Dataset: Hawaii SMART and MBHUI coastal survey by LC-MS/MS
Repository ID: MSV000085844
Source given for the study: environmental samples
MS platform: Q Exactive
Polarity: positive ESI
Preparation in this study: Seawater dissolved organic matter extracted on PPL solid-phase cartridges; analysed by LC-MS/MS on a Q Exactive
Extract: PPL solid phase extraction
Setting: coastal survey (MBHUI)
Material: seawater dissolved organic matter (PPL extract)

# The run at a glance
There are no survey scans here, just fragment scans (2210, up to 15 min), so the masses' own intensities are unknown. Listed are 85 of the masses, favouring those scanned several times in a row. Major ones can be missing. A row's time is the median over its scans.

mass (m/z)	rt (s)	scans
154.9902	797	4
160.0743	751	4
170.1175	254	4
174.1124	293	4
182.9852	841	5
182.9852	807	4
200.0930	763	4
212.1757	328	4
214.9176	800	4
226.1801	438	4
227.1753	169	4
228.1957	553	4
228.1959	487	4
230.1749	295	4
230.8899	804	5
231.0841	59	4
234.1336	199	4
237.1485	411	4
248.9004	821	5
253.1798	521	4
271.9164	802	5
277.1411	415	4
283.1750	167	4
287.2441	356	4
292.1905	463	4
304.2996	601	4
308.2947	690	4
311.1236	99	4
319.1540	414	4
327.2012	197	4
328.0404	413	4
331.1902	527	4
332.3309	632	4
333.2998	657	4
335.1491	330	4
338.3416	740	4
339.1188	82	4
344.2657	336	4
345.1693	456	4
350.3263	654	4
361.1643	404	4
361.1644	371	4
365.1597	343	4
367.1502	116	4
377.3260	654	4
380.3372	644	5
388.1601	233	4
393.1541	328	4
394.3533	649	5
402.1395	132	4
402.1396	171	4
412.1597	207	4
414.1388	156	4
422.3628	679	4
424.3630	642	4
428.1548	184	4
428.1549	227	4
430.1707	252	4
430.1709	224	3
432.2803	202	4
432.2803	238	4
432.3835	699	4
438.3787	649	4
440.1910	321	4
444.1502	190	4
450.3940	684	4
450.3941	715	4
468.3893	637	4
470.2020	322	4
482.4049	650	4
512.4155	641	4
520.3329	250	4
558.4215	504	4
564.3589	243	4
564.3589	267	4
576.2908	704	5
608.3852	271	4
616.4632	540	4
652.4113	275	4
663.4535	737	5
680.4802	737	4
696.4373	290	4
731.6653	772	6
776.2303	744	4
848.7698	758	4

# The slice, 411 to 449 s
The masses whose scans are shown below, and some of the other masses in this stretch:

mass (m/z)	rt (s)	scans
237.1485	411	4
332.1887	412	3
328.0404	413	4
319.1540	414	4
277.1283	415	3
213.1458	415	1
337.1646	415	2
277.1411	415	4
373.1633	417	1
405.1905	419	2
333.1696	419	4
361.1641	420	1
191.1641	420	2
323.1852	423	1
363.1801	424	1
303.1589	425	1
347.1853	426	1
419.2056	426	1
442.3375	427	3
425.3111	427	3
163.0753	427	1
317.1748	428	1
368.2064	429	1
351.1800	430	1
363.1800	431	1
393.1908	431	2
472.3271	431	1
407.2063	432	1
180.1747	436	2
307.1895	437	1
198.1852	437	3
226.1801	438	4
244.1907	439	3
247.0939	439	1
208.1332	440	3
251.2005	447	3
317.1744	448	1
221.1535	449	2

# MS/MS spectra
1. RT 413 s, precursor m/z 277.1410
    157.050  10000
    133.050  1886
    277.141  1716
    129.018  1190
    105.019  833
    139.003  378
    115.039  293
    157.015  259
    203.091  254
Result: Best ion formula, uncertain: C14H22NaO4+. A better scan would help confirm this.
Peaks: 105.019 C3H5O4+ | 129.018 C5H5O4+ | 133.050 C5H9O4+ | 157.050 C7H9O4+ | 277.141 C14H22NaO4+ precursor

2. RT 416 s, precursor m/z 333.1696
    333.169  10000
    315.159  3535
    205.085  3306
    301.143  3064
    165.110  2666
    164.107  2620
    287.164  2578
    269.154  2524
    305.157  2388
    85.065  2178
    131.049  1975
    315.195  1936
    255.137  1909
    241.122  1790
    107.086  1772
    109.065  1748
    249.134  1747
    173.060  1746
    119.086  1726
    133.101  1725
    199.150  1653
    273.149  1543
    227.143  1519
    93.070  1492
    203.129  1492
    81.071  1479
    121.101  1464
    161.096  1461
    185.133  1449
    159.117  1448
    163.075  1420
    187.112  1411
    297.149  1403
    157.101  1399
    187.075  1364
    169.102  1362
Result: Ion formula C19H25O5+; adduct and structure open.
Peaks: 81.071 C6H9+ | 85.065 C5H9O+ | 93.070 C7H9+ | 107.086 C8H11+ | 109.065 C7H9O+ | 119.086 C9H11+ | 121.101 C9H13+ | 131.049 C9H7O+ | 133.101 C10H13+ | 157.101 C12H13+ | 159.117 C12H15+ | 161.096 C11H13O+ | 163.075 C10H11O2+ | 169.102 C13H13+ | 173.060 C11H9O2+ | 185.133 C14H17+ | 187.075 C12H11O2+ | 187.112 C13H15O+ | 199.150 C15H19+ | 203.129 C10H19O4+ | 241.122 C16H17O2+ loss of C3H8O3 | 269.154 C18H21O2+ loss of CH2O2 + H2O | 273.149 C17H21O3+ loss of C2H4O2 | 287.164 C18H23O3+ loss of CH2O2 | 333.169 C19H25O5+ precursor

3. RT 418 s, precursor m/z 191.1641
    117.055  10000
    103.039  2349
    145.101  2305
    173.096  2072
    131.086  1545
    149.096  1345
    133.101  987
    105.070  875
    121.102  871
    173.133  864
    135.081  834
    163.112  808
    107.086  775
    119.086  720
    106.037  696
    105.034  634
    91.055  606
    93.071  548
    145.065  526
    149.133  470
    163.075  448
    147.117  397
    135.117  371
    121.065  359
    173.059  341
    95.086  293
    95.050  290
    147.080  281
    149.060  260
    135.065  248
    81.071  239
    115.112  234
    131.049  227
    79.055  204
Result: Best ion formula, uncertain: C10H23O3+. The call may need more than this one scan. Much of the strong signal is not assigned to this ion.

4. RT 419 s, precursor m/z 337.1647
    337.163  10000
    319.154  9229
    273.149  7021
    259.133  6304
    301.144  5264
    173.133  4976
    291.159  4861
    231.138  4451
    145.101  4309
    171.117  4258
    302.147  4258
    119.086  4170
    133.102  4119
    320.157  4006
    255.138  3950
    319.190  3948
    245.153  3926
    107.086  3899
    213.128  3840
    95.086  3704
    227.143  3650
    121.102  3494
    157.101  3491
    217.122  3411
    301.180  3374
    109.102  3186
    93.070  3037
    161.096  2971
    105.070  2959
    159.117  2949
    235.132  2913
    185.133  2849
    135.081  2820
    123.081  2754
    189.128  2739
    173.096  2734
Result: Mass differences fit 2 H2O to 301.144, CH2O2 + H2O to 273.149, C6H12O6 to 157.101. By mass alone: 173.133 C13H17+, 159.117 C12H15+, 135.081 C9H11O+, 133.102 C10H13+, 123.081 C8H11O+, 121.102 C9H13+, 119.086 C9H11+, 109.102 C8H13+, 107.086 C8H11+, 105.070 C8H9+, 95.086 C7H11+, 93.070 C7H9+. Formula: undetermined. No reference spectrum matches.

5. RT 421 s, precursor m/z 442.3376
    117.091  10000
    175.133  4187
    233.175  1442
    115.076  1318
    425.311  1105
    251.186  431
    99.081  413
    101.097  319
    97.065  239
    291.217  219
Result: Likely PPG (7), CC(O)COC(C)COC(C)COC(C)COC(C)COC(C)COC(C)CO (C21H44O8, [M+NH4]+). Likely class: Organooxygen compounds.
Peaks: 99.081 C6H11O+ | 115.076 C6H11O2+ | 117.091 C6H13O2+ | 175.133 C9H19O3+ | 233.175 C12H25O4+ | 251.186 C12H27O5+
Possible structures for C21H44O8 [M+NH4]+ (probability): PPG (7), CC(O)COC(C)COC(C)COC(C)COC(C)COC(C)COC(C)CO 0.76 | CC(O)COCC(C)OCC(C)OCC(C)OCC(C)OCC(C)OCC(C)O 0.04 | not listed 0.20

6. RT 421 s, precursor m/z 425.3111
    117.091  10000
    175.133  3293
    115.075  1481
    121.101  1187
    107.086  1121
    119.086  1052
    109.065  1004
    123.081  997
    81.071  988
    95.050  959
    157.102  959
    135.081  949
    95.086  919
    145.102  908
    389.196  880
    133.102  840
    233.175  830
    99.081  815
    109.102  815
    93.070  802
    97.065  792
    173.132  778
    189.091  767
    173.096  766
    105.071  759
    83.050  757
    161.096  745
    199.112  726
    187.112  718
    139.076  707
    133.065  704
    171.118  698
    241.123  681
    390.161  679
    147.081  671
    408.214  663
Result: Elutes with scan 5, and the two masses fit one molecule, C21H44O8, as [M+NH4]+ there and [M+H]+ here. Likely PPG (7), CC(O)COC(C)COC(C)COC(C)COC(C)COC(C)COC(C)CO or a close isomer (C21H44O8, [M+H]+). Likely class: Organooxygen compounds.
Peaks: 81.071 C6H9+ | 83.050 C5H7O+ | 93.070 C7H9+ | 95.050 C6H7O+ | 95.086 C7H11+ | 97.065 C6H9O+ | 99.081 C6H11O+ | 105.071 C8H9+ | 107.086 C8H11+ | 109.065 C7H9O+ | 109.102 C8H13+ | 115.075 C6H11O2+ | 117.091 C6H13O2+ | 119.086 C9H11+ | 121.101 C9H13+ | 123.081 C8H11O+ | 133.065 C9H9O+ | 133.102 C10H13+ | 135.081 C9H11O+ | 139.076 C8H11O2+ | 145.102 C11H13+ | 147.081 C10H11O+ | 157.102 C12H13+ | 161.096 C11H13O+ | 171.118 C13H15+ | 173.096 C12H13O+ | 173.132 C13H17+ | 175.133 C9H19O3+ | 187.112 C13H15O+ | 189.091 C12H13O2+ | 199.112 C14H15O+ | 233.175 C12H25O4+
Possible structures for C21H44O8 [M+H]+ (probability): PPG (7), CC(O)COC(C)COC(C)COC(C)COC(C)COC(C)COC(C)CO 0.29 | CC(O)COCC(C)OCC(C)OCC(C)OCC(C)OCC(C)OCC(C)O 0.05 | OCCCOCCCOCCCOCCCOCCCOCCCOCCCO 0.04 | not listed 0.62

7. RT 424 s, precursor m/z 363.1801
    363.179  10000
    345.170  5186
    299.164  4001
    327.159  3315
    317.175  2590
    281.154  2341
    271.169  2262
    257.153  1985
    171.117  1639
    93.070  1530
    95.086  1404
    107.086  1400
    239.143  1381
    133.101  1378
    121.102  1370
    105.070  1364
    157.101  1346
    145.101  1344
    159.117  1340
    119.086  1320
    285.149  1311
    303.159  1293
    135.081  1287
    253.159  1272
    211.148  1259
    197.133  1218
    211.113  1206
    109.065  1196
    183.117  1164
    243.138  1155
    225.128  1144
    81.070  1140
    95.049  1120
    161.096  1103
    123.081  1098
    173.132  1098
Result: Mass differences fit H2O to 345.170, CH2O2 to 317.175, C2H4O2 to 303.159, C6H12O6 to 183.117. By mass alone: 145.101 C11H13+, 135.081 C9H11O+, 123.081 C8H11O+, 121.102 C9H13+, 119.086 C9H11+, 109.065 C7H9O+, 107.086 C8H11+, 105.070 C8H9+, 95.086 C7H11+, 95.049 C6H7O+, 93.070 C7H9+, 81.070 C6H9+. Formula: undetermined. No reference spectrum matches.

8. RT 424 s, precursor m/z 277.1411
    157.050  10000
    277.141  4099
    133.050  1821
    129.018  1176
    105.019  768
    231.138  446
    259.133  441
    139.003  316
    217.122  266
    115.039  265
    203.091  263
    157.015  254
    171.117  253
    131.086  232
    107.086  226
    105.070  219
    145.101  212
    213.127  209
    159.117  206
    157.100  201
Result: C14H22NaO4+; most likely C14H22O4 as [M+Na]+. No structure assigned. A better scan would help confirm this.
Peaks: 105.019 C3H5O4+ | 129.018 C5H5O4+ | 133.050 C5H9O4+ | 157.050 C7H9O4+ | 277.141 C14H22NaO4+ precursor

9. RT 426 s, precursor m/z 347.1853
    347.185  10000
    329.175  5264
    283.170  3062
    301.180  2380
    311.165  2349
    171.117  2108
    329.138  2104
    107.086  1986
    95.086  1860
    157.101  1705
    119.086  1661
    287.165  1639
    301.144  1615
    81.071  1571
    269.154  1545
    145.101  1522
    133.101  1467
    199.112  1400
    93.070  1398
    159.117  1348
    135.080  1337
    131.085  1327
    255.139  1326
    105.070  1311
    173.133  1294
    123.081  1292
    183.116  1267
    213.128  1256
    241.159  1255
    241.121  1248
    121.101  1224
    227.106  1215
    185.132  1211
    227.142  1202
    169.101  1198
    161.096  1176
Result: Ion formula C20H27O5+; adduct and structure open.
Peaks: 81.071 C6H9+ | 93.070 C7H9+ | 95.086 C7H11+ | 105.070 C8H9+ | 107.086 C8H11+ | 119.086 C9H11+ | 121.101 C9H13+ | 123.081 C8H11O+ | 131.085 C10H11+ | 133.101 C10H13+ | 135.080 C9H11O+ | 145.101 C11H13+ | 157.101 C12H13+ | 159.117 C12H15+ | 161.096 C11H13O+ | 169.101 C13H13+ | 171.117 C13H15+ | 173.133 C13H17+ | 185.132 C14H17+ | 199.112 C14H15O+ | 213.128 C15H17O+ | 241.159 C17H21O+ | 255.139 C17H19O2+ loss of C3H8O3 | 269.154 C18H21O2+ loss of C2H6O3 | 283.170 C19H23O2+ loss of CH2O2 + H2O | 287.165 C18H23O3+ loss of C2H4O2 | 301.144 C18H21O4+ loss of C2H6O | 301.180 C19H25O3+ loss of CH2O2 | 311.165 C20H23O3+ loss of 2 H2O | 347.185 C20H27O5+ precursor

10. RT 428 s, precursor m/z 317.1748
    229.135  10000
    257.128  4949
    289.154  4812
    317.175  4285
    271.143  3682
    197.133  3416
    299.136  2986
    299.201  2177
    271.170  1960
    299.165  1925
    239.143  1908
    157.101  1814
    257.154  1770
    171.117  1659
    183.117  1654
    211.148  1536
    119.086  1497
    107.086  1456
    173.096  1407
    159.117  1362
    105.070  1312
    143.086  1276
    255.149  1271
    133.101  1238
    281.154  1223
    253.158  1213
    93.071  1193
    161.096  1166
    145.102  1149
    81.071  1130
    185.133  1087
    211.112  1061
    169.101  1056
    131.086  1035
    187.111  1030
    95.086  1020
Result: Ion formula C19H25O4+; adduct and structure open.
Peaks: 81.071 C6H9+ | 93.071 C7H9+ | 95.086 C7H11+ | 105.070 C8H9+ | 107.086 C8H11+ | 119.086 C9H11+ | 131.086 C10H11+ | 133.101 C10H13+ | 143.086 C11H11+ | 145.102 C11H13+ | 157.101 C12H13+ | 159.117 C12H15+ | 161.096 C11H13O+ | 171.117 C13H15+ | 173.096 C12H13O+ | 183.117 C14H15+ | 185.133 C14H17+ | 197.133 C15H17+ | 211.112 C15H15O+ | 211.148 C16H19+ | 239.143 C17H19O+ loss of C2H6O3 | 257.154 C17H21O2+ loss of C2H4O2 | 271.170 C18H23O2+ loss of CH2O2 | 299.165 C19H23O3+ loss of H2O | 317.175 C19H25O4+ precursor

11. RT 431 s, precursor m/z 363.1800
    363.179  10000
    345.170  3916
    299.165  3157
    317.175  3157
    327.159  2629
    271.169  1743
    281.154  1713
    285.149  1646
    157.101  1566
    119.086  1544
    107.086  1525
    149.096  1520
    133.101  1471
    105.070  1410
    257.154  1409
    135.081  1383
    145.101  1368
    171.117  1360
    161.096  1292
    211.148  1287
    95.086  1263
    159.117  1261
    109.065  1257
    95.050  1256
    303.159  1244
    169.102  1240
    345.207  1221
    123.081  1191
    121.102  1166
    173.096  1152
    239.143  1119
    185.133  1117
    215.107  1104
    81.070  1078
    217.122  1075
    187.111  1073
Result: Mass differences fit H2O to 345.170, 2 H2O to 327.159, CH2O2 to 317.175, CH2O2 + H2O to 299.165. By mass alone: 169.102 C13H13+, 159.117 C12H15+, 149.096 C10H13O+, 135.081 C9H11O+, 133.101 C10H13+, 123.081 C8H11O+, 121.102 C9H13+, 119.086 C9H11+, 109.065 C7H9O+, 107.086 C8H11+, 105.070 C8H9+, 95.086 C7H11+, 95.050 C6H7O+, 81.070 C6H9+. Formula: undetermined. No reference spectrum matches.

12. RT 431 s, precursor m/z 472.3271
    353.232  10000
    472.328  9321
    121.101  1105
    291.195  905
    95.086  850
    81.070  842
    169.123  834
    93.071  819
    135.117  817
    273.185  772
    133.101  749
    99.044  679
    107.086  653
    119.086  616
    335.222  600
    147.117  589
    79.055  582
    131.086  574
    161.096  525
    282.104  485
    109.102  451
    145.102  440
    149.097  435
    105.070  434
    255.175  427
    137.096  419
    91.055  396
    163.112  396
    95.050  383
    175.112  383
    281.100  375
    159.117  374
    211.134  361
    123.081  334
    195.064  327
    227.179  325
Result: Best ion formula, uncertain: C25H46NO7+. The call may need more than this one scan.

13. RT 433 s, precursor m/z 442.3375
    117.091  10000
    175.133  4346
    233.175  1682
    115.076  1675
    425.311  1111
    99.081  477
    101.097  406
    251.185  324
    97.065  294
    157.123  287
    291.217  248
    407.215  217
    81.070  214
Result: Likely PPG (7), CC(O)COC(C)COC(C)COC(C)COC(C)COC(C)COC(C)CO (C21H44O8, [M+NH4]+). Likely class: Organooxygen compounds.
Peaks: 99.081 C6H11O+ | 101.097 C6H13O+ | 115.076 C6H11O2+ | 117.091 C6H13O2+ | 175.133 C9H19O3+ | 233.175 C12H25O4+
Possible structures for C21H44O8 [M+NH4]+ (probability): PPG (7), CC(O)COC(C)COC(C)COC(C)COC(C)COC(C)COC(C)CO 0.76 | CC(O)COCC(C)OCC(C)OCC(C)OCC(C)OCC(C)OCC(C)O 0.04 | not listed 0.20

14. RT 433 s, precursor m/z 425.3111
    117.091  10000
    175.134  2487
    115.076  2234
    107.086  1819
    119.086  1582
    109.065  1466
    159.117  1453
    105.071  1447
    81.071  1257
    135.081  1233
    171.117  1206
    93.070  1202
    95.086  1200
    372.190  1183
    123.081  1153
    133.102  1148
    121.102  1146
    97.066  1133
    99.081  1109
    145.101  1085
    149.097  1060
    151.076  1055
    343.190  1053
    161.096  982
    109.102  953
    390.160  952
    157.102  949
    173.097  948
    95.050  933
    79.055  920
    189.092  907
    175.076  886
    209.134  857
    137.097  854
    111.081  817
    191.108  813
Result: Comes out with scan 5, and together they fit one molecule, C21H44O8, as [M+NH4]+ there and [M+H]+ here. Likely PPG (7), CC(O)COC(C)COC(C)COC(C)COC(C)COC(C)COC(C)CO or a close isomer (C21H44O8, [M+H]+). Likely class: Organooxygen compounds.
Peaks: 79.055 C6H7+ | 81.071 C6H9+ | 93.070 C7H9+ | 95.050 C6H7O+ | 95.086 C7H11+ | 97.066 C6H9O+ | 99.081 C6H11O+ | 105.071 C8H9+ | 107.086 C8H11+ | 109.065 C7H9O+ | 109.102 C8H13+ | 111.081 C7H11O+ | 115.076 C6H11O2+ | 117.091 C6H13O2+ | 119.086 C9H11+ | 121.102 C9H13+ | 123.081 C8H11O+ | 133.102 C10H13+ | 135.081 C9H11O+ | 137.097 C9H13O+ | 145.101 C11H13+ | 149.097 C10H13O+ | 151.076 C9H11O2+ | 157.102 C12H13+ | 159.117 C12H15+ | 161.096 C11H13O+ | 171.117 C13H15+ | 173.097 C12H13O+ | 175.076 C11H11O2+ | 175.134 C9H19O3+ | 189.092 C12H13O2+ | 191.108 C12H15O2+ | 209.134 C16H17+
Possible structures for C21H44O8 [M+H]+ (probability): PPG (7), CC(O)COC(C)COC(C)COC(C)COC(C)COC(C)COC(C)CO 0.40 | CC(O)C(C)OCC(COC(C)C(C)O)(COC(C)C(C)O)C(O)C(C)C(C)O 0.04 | OCCCOCCCOCCCOCCCOCCCOCCCOCCCO 0.03 | not listed 0.53

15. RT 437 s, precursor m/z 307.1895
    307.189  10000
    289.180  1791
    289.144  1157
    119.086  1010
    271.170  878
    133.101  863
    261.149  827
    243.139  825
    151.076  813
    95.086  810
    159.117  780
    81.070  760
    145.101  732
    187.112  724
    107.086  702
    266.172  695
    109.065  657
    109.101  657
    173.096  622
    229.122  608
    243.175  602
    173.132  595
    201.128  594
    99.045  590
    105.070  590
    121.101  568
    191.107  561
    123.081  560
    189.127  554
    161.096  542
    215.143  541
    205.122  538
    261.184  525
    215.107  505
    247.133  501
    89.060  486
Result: Mass differences fit H2O to 289.180, 2 H2O to 271.170, C2H6O to 261.149, CH2O2 + H2O to 243.175. By mass alone: 145.101 C11H13+, 133.101 C10H13+, 123.081 C8H11O+, 121.101 C9H13+, 119.086 C9H11+, 109.101 C8H13+, 109.065 C7H9O+, 107.086 C8H11+, 105.070 C8H9+, 99.045 C5H7O2+, 95.086 C7H11+, 89.060 C4H9O2+, 81.070 C6H9+. Often a marker: 89.060 (polyethylene glycol unit); isomers are possible. Formula: undetermined. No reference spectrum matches.

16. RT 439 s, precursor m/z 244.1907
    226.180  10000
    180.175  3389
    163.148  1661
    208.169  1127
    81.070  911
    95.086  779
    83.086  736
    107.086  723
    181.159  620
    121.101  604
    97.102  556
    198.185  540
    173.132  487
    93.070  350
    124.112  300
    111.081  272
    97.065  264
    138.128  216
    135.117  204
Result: C13H26NO3+; most likely C13H25NO3 as [M+H]+. No structure assigned.

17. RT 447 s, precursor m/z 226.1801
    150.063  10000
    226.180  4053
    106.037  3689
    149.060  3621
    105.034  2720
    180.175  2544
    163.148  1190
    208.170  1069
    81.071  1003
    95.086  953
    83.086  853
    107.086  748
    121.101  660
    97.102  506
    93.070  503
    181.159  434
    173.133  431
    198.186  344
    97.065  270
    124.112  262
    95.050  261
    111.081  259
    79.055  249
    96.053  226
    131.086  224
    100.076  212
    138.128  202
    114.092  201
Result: Appears at about the same time as scan 16, and together they fit one molecule, C13H25NO3, as [M+H]+ there and [M+H-H2O]+ here. The ion is then C13H24NO2+.

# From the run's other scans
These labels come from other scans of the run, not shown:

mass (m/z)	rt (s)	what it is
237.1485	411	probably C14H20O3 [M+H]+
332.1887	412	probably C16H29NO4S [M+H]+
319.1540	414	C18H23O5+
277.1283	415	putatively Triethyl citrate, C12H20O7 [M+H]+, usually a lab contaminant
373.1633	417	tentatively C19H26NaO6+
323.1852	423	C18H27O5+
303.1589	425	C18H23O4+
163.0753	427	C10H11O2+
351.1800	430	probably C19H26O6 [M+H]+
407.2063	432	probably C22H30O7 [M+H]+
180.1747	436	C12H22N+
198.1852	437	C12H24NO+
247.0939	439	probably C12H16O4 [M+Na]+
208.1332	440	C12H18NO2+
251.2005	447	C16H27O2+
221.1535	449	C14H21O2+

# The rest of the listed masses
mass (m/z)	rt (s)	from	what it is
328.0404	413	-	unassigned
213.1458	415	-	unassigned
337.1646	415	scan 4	unassigned
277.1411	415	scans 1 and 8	probably C14H22O4 [M+Na]+
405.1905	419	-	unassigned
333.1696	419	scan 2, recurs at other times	C19H25O5+ (perhaps background, or a peak's tail)
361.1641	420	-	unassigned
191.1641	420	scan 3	tentatively C10H23O3+ (the spectrum may be mixed)
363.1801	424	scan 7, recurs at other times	unassigned (perhaps background, or a peak's tail)
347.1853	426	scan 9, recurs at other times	C20H27O5+ (perhaps background, or a peak's tail)
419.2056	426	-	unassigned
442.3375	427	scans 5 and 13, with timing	probably [M+NH4]+ of the molecule that gives 425.3111 (likely PPG (7) or an isomer), usually a lab contaminant
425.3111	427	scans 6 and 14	likely PPG (7) or an isomer, C21H44O8 [M+H]+, usually a lab contaminant
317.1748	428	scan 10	C19H25O4+
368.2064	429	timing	probably [M+NH4]+ of the molecule that gives 351.1800 (C19H26O6)
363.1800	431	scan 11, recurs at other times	unassigned (perhaps background, or a peak's tail)
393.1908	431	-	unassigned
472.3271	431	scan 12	tentatively C25H46NO7+
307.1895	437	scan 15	unassigned
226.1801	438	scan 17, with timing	probably [M+H-H2O]+ of the molecule that gives 244.1907 (C13H25NO3)
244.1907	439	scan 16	probably C13H25NO3 [M+H]+
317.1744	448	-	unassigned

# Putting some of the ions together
- At 427 s, 2 masses probably come from one molecule, likely PPG (7) or an isomer (C21H44O8), usually a lab contaminant: 425.3111 [M+H]+ and 442.3375 [M+NH4]+.
- At 430 s, 2 masses probably come from one molecule, C19H26O6: 351.1800 [M+H]+ and 368.2064 [M+NH4]+.
- At 439 s, 2 masses probably come from one molecule, C13H25NO3: 244.1907 [M+H]+ and 226.1801 [M+H-H2O]+.